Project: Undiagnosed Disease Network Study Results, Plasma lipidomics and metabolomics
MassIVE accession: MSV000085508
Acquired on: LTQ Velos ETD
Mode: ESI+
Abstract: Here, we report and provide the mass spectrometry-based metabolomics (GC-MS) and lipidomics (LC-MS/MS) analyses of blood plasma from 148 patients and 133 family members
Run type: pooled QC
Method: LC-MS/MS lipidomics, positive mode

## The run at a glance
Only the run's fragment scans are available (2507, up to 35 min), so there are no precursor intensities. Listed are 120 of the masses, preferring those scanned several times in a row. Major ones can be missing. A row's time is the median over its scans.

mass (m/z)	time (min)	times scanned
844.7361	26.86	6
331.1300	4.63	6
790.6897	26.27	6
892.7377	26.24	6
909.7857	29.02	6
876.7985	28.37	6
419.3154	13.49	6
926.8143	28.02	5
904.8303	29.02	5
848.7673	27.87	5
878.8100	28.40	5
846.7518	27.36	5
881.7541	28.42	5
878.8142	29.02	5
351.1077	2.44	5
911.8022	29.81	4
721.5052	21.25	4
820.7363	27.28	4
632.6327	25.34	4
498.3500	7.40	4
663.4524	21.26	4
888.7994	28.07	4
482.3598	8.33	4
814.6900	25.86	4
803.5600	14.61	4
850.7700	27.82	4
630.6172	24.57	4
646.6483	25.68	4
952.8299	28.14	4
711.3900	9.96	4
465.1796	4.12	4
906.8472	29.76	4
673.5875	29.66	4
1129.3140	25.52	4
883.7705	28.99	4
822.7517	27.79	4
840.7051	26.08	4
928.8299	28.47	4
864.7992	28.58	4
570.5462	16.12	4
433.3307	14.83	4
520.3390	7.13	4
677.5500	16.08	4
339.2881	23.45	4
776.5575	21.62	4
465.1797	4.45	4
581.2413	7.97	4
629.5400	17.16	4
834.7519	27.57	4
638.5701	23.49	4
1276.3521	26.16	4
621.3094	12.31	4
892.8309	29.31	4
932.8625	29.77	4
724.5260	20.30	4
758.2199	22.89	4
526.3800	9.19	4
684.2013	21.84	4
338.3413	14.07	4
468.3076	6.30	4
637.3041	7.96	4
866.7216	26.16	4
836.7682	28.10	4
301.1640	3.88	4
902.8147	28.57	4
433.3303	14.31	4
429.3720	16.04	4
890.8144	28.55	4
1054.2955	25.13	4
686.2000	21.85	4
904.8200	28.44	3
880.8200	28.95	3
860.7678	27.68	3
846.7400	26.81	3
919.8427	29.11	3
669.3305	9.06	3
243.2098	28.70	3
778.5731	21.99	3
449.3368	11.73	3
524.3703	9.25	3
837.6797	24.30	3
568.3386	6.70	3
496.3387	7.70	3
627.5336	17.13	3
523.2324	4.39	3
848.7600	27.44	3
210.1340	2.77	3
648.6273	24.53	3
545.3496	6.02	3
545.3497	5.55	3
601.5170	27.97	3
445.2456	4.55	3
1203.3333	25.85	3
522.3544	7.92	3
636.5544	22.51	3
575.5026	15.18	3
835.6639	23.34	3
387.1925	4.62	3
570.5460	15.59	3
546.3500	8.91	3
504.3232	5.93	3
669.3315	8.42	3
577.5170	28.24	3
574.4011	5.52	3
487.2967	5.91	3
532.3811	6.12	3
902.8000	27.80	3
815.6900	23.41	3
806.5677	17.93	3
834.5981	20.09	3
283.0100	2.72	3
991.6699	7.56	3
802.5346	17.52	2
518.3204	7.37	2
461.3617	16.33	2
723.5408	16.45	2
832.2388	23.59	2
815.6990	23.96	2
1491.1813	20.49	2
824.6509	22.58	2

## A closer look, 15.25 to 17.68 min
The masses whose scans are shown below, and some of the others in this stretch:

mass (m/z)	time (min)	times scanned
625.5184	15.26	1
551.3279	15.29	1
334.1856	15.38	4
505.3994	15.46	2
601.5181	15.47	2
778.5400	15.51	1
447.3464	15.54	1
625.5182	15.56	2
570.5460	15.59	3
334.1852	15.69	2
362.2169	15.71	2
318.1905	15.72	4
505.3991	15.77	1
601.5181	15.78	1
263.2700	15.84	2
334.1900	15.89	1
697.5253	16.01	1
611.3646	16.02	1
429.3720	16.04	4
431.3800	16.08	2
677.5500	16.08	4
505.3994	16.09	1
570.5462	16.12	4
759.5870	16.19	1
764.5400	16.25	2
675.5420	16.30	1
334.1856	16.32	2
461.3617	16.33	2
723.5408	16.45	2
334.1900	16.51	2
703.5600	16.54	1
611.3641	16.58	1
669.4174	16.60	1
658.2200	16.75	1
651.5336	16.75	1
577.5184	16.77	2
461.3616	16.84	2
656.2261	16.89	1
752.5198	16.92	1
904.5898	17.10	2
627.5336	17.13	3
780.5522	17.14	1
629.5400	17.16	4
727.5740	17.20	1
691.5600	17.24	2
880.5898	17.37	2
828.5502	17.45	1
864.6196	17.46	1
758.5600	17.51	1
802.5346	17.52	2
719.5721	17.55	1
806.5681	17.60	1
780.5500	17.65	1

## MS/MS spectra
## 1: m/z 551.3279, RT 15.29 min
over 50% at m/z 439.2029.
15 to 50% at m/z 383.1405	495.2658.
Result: [M+H]+ of C34H47O4P; best candidate, uncertain: bis(2,4-ditert-butylphenyl) phenyl phosphate, CC(C)(C)c1ccc(OP(=O)(Oc2ccccc2)Oc2ccc(C(C)(C)C)cc2C(C)(C)C)c(C(C)(C)C)c1. Class: Organic phosphoric acids and derivatives.
Peaks:
- 495.2658 C30H40O4P+
- 439.2029 C26H32O4P+
- 383.1405 C22H24O4P+
Chance of each structure for C34H47O4P [M+H]+:
- bis(2,4-ditert-butylphenyl) phenyl phosphate, CC(C)(C)c1ccc(OP(=O)(Oc2ccccc2)Oc2ccc(C(C)(C)C)cc2C(C)(C)C)c(C(C)(C)C)c1, p=0.55
- something else, p=0.45

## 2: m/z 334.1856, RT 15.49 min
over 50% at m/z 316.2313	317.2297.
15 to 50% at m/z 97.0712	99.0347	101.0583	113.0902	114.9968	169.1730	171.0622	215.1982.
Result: Best ion formula, uncertain: C15H28NO7+. This scan alone may not settle the call.

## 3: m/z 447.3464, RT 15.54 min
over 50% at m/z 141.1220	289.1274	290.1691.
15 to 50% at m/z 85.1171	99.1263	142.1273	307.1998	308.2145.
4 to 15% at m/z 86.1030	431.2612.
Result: Best ion formula, uncertain: C28H47O4+. This scan alone may not settle the call. Much of the strong signal is not assigned to this ion.

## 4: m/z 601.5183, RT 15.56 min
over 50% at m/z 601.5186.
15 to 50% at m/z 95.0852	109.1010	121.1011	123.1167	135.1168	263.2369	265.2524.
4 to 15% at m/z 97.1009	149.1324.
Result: Ion C39H69O4+, likely [M+H-H2O]+ of C39H70O5; structure open.
Peaks:
- 601.5186 C39H69O4+ precursor
- 265.2524 C18H33O+
- 263.2369 C18H31O+
- 149.1324 C11H17+
- 135.1168 C10H15+
- 123.1167 C9H15+
- 121.1011 C9H13+
- 109.1010 C8H13+
- 97.1009 C7H13+
- 95.0852 C7H11+

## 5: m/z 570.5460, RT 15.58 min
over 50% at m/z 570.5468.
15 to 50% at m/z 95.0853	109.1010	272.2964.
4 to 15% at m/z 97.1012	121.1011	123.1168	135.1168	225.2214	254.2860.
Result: Small ions: 135.1168 C10H15+, 123.1168 C9H15+, 121.1011 C9H13+, 109.1010 C8H13+, 97.1012 C7H13+, 95.0853 C7H11+. Formula: undetermined. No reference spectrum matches.

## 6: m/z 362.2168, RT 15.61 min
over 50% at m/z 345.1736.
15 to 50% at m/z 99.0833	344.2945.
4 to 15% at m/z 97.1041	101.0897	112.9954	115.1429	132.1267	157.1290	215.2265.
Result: Composition C17H32NO7+; not identified further. This scan alone may not settle the call.

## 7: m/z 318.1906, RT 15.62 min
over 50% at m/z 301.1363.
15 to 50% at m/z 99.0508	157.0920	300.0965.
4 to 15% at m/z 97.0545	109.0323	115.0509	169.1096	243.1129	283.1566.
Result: Composition C15H28NO6+; not identified further. This scan alone may not settle the call. Much of the strong signal is not assigned to this ion.

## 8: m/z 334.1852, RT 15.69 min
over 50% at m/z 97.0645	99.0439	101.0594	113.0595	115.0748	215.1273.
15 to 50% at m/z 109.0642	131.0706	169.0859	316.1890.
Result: Candidate ion formulas, none certain: C15H28NO7+, score 0.78. If C15H28NO7+: fragments: 215.1273 C11H19O4+, 169.0859 C9H13O3+, 131.0706 C6H11O3+, 115.0748 C6H11O2+, 113.0595 C6H9O2+, 109.0642 C7H9O+, 101.0594 C5H9O2+, 99.0439 C5H7O2+, 97.0645 C6H9O+. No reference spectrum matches.

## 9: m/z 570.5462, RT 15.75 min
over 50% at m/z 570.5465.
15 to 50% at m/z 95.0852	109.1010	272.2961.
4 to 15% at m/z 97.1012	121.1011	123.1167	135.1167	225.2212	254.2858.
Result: Small ions: 135.1167 C10H15+, 123.1167 C9H15+, 121.1011 C9H13+, 109.1010 C8H13+, 97.1012 C7H13+, 95.0852 C7H11+. Formula: undetermined. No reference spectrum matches.

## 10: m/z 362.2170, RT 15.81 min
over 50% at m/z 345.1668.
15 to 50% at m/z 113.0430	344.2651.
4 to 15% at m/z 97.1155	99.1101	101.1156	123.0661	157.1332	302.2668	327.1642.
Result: Composition C17H32NO7+; not identified further. This scan alone may not settle the call.

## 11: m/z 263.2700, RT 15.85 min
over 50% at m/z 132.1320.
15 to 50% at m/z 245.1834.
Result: Best ion formula, uncertain: C14H35N2O2+. This scan alone may not settle the call. Much of the strong signal is not assigned to this ion.

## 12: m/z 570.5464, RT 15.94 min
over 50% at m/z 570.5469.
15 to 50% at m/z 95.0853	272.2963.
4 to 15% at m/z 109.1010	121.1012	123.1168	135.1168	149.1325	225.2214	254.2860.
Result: Small ions: 149.1325 C11H17+, 135.1168 C10H15+, 123.1168 C9H15+, 121.1012 C9H13+, 109.1010 C8H13+, 95.0853 C7H11+. Formula: undetermined. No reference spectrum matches.

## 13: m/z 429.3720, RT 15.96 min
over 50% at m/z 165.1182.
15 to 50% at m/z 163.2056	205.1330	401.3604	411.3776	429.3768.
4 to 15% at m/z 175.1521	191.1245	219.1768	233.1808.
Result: Composition C29H49O2+; not identified further. This scan alone may not settle the call. Much of the strong signal is not assigned to this ion.

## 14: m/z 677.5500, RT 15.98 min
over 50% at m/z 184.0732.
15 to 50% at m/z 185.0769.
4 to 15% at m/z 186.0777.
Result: Likely inorganic or metal-containing ion. This scan alone may not settle the call.

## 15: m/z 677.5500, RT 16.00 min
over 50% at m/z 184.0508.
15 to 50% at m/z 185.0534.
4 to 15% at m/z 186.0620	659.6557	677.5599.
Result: Likely inorganic or metal-containing ion. This scan alone may not settle the call.

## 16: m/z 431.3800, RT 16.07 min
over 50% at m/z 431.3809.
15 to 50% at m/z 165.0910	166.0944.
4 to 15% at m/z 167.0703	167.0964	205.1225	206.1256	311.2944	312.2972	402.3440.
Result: Small ions: 167.0703 C9H11O3+. Formula: undetermined. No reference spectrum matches.

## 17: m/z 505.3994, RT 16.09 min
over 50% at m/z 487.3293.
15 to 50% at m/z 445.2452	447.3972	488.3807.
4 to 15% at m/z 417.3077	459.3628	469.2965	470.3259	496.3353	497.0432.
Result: Best ion formula, uncertain: C30H53N2O4+. This scan alone may not settle the call.

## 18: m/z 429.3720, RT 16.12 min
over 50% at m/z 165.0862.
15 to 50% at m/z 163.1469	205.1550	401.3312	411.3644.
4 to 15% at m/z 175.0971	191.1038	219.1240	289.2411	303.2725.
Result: Composition C29H49O2+; not identified further. This scan alone may not settle the call. Much of the strong signal is not assigned to this ion.

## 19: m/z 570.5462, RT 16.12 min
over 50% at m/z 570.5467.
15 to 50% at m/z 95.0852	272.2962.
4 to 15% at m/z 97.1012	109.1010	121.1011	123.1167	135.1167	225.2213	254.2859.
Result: Small ions: 135.1167 C10H15+, 123.1167 C9H15+, 121.1011 C9H13+, 109.1010 C8H13+, 97.1012 C7H13+, 95.0852 C7H11+. Formula: undetermined. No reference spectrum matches.

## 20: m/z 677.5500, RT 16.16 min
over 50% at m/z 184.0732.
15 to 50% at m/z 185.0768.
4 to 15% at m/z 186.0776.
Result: Best ion formula, uncertain: C37H76N2O6P+. The selected precursor is its M+2 isotope peak.

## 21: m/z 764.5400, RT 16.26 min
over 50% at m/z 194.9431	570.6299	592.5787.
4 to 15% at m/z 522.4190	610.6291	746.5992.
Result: Best ion formula, uncertain: C40H79NO10P+. This scan alone may not settle the call.

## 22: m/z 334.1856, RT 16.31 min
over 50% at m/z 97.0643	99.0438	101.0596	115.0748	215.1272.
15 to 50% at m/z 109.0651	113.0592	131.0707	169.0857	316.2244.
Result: Best ion formula, uncertain: C15H28NO7+. This spectrum alone may not be enough to confirm it.
Peaks:
- 215.1272 C11H19O4+
- 169.0857 C9H13O3+
- 131.0707 C6H11O3+
- 115.0748 C6H11O2+
- 113.0592 C6H9O2+
- 109.0651 C7H9O+
- 101.0596 C5H9O2+
- 99.0438 C5H7O2+
- 97.0643 C6H9O+

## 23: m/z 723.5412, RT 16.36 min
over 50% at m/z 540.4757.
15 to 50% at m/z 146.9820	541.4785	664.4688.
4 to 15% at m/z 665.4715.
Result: A weak lead: SM 34:2;O2, C39H77N2O6P, [M+Na]+.
Peaks:
- 664.4688 C36H68NNaO6P+
- 146.9820 C2H5NaO4P+

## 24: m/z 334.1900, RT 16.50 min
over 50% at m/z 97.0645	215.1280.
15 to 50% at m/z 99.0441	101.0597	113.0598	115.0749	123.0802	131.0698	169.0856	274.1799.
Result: Small ions: 123.0802 C8H11O+, 115.0749 C6H11O2+, 113.0598 C6H9O2+, 101.0597 C5H9O2+, 99.0441 C5H7O2+, 97.0645 C6H9O+. Formula: undetermined. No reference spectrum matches.

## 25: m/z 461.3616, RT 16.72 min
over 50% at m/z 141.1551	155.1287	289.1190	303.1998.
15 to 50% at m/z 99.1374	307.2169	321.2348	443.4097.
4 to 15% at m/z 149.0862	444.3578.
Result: Best ion formula, uncertain: C29H49O4+. This scan alone may not settle the call. Much of the strong signal is not assigned to this ion.

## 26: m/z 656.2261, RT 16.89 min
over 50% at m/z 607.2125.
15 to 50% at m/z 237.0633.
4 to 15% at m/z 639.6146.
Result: Candidate ion formulas, none certain: C32H38N3O10S+, score 0.10. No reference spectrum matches.

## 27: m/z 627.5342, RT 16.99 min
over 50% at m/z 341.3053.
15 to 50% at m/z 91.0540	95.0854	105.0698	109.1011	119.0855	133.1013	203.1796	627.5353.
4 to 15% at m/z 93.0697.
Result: Best ion formula, uncertain: C41H71O4+.
Peaks:
- 627.5353 C41H71O4+ precursor
- 341.3053 C21H41O3+
- 203.1796 C15H23+
- 133.1013 C10H13+
- 119.0855 C9H11+
- 109.1011 C8H13+
- 105.0698 C8H9+
- 95.0854 C7H11+
- 93.0697 C7H9+
- 91.0540 C7H7+

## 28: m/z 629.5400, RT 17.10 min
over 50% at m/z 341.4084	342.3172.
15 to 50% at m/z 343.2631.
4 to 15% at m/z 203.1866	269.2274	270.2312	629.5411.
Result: Best ion formula, uncertain: C41H71O4+. The selected precursor is its M+2 isotope peak.

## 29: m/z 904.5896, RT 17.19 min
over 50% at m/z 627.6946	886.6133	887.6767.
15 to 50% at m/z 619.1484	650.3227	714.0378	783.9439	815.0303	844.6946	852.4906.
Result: Best ion formula, uncertain: C47H87NO13P+. This scan alone may not settle the call. Much of the strong signal is not assigned to this ion.

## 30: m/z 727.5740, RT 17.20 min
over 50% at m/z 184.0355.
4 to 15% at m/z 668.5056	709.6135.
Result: Best ion formula, uncertain: C41H80N2O6P+. This scan alone may not settle the call.

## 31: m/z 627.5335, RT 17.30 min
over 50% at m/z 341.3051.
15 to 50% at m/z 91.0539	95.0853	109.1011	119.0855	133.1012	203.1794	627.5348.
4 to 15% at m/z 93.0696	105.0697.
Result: Best ion formula, uncertain: C41H71O4+.
Peaks:
- 627.5348 C41H71O4+ precursor
- 341.3051 C21H41O3+
- 203.1794 C15H23+
- 133.1012 C10H13+
- 119.0855 C9H11+
- 109.1011 C8H13+
- 105.0697 C8H9+
- 95.0853 C7H11+
- 93.0696 C7H9+
- 91.0539 C7H7+

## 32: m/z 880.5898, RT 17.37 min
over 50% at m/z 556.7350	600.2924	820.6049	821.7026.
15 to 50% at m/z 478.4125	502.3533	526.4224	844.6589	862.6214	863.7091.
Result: Best ion formula, uncertain: C45H87NO13P+.

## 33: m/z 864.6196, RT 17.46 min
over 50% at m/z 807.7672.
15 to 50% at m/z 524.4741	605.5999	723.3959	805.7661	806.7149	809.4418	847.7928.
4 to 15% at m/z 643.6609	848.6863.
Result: Best ion formula, uncertain: C46H90NO11S+. This scan alone may not settle the call. Much of the strong signal is not assigned to this ion.

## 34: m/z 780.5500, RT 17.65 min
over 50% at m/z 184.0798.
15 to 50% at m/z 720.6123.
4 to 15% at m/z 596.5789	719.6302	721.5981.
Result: Best ion formula, uncertain: C44H79NO8P+.

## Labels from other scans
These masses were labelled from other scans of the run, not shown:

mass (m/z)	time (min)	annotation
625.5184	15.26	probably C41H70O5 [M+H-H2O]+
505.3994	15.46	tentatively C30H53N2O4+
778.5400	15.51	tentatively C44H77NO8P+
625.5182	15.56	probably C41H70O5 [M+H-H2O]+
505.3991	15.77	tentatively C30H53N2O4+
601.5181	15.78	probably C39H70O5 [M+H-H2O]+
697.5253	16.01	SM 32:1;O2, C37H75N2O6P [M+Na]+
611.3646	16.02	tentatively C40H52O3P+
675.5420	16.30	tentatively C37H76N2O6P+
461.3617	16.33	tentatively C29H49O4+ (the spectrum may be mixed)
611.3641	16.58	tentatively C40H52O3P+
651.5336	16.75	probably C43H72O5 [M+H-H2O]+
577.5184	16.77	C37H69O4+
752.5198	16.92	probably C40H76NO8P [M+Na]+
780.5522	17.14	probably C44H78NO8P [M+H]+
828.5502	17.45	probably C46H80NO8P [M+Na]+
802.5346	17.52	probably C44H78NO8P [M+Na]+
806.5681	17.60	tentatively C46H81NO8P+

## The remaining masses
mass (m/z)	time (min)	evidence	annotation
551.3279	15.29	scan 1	tentatively bis(2,4-ditert-butylphenyl) phenyl phosphate, C34H47O4P [M+H]+, usually a lab contaminant
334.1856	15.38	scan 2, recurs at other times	tentatively C15H28NO7+ (perhaps background, or a peak's tail)
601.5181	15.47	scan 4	probably C39H70O5 [M+H-H2O]+
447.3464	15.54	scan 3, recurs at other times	tentatively C28H47O4+ (the spectrum may be mixed) (perhaps background, or a peak's tail)
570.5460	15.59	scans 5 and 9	no label
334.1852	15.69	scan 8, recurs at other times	no label (perhaps background, or a peak's tail)
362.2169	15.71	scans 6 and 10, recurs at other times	probably C17H32NO7+ (perhaps background, or a peak's tail)
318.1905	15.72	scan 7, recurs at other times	probably C15H28NO6+ (the spectrum may be mixed) (perhaps background, or a peak's tail)
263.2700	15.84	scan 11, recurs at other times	tentatively C14H35N2O2+ (the spectrum may be mixed) (perhaps background, or a peak's tail)
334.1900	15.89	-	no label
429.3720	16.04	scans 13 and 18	probably C29H49O2+ (the spectrum may be mixed)
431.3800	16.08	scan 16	no label
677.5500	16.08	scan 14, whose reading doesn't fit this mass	no label
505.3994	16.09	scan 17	tentatively C30H53N2O4+
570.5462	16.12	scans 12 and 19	no label
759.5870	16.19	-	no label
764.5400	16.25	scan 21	tentatively C40H79NO10P+
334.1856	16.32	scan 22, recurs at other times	tentatively C15H28NO7+ (perhaps background, or a peak's tail)
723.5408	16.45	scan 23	tentatively SM 34:2;O2, C39H77N2O6P [M+Na]+
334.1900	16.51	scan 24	no label
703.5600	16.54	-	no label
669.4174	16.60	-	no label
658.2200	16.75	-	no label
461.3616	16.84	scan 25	tentatively C29H49O4+ (the spectrum may be mixed)
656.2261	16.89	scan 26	no label
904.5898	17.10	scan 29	tentatively C47H87NO13P+ (the spectrum may be mixed)
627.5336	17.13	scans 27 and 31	tentatively C41H71O4+
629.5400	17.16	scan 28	perhaps an isotope peak of C41H71O4+
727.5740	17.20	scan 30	tentatively C41H80N2O6P+
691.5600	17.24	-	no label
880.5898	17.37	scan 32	tentatively C45H87NO13P+
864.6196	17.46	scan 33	tentatively C46H90NO11S+ (the spectrum may be mixed)
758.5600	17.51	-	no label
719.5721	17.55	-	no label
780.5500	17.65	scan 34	tentatively C44H79NO8P+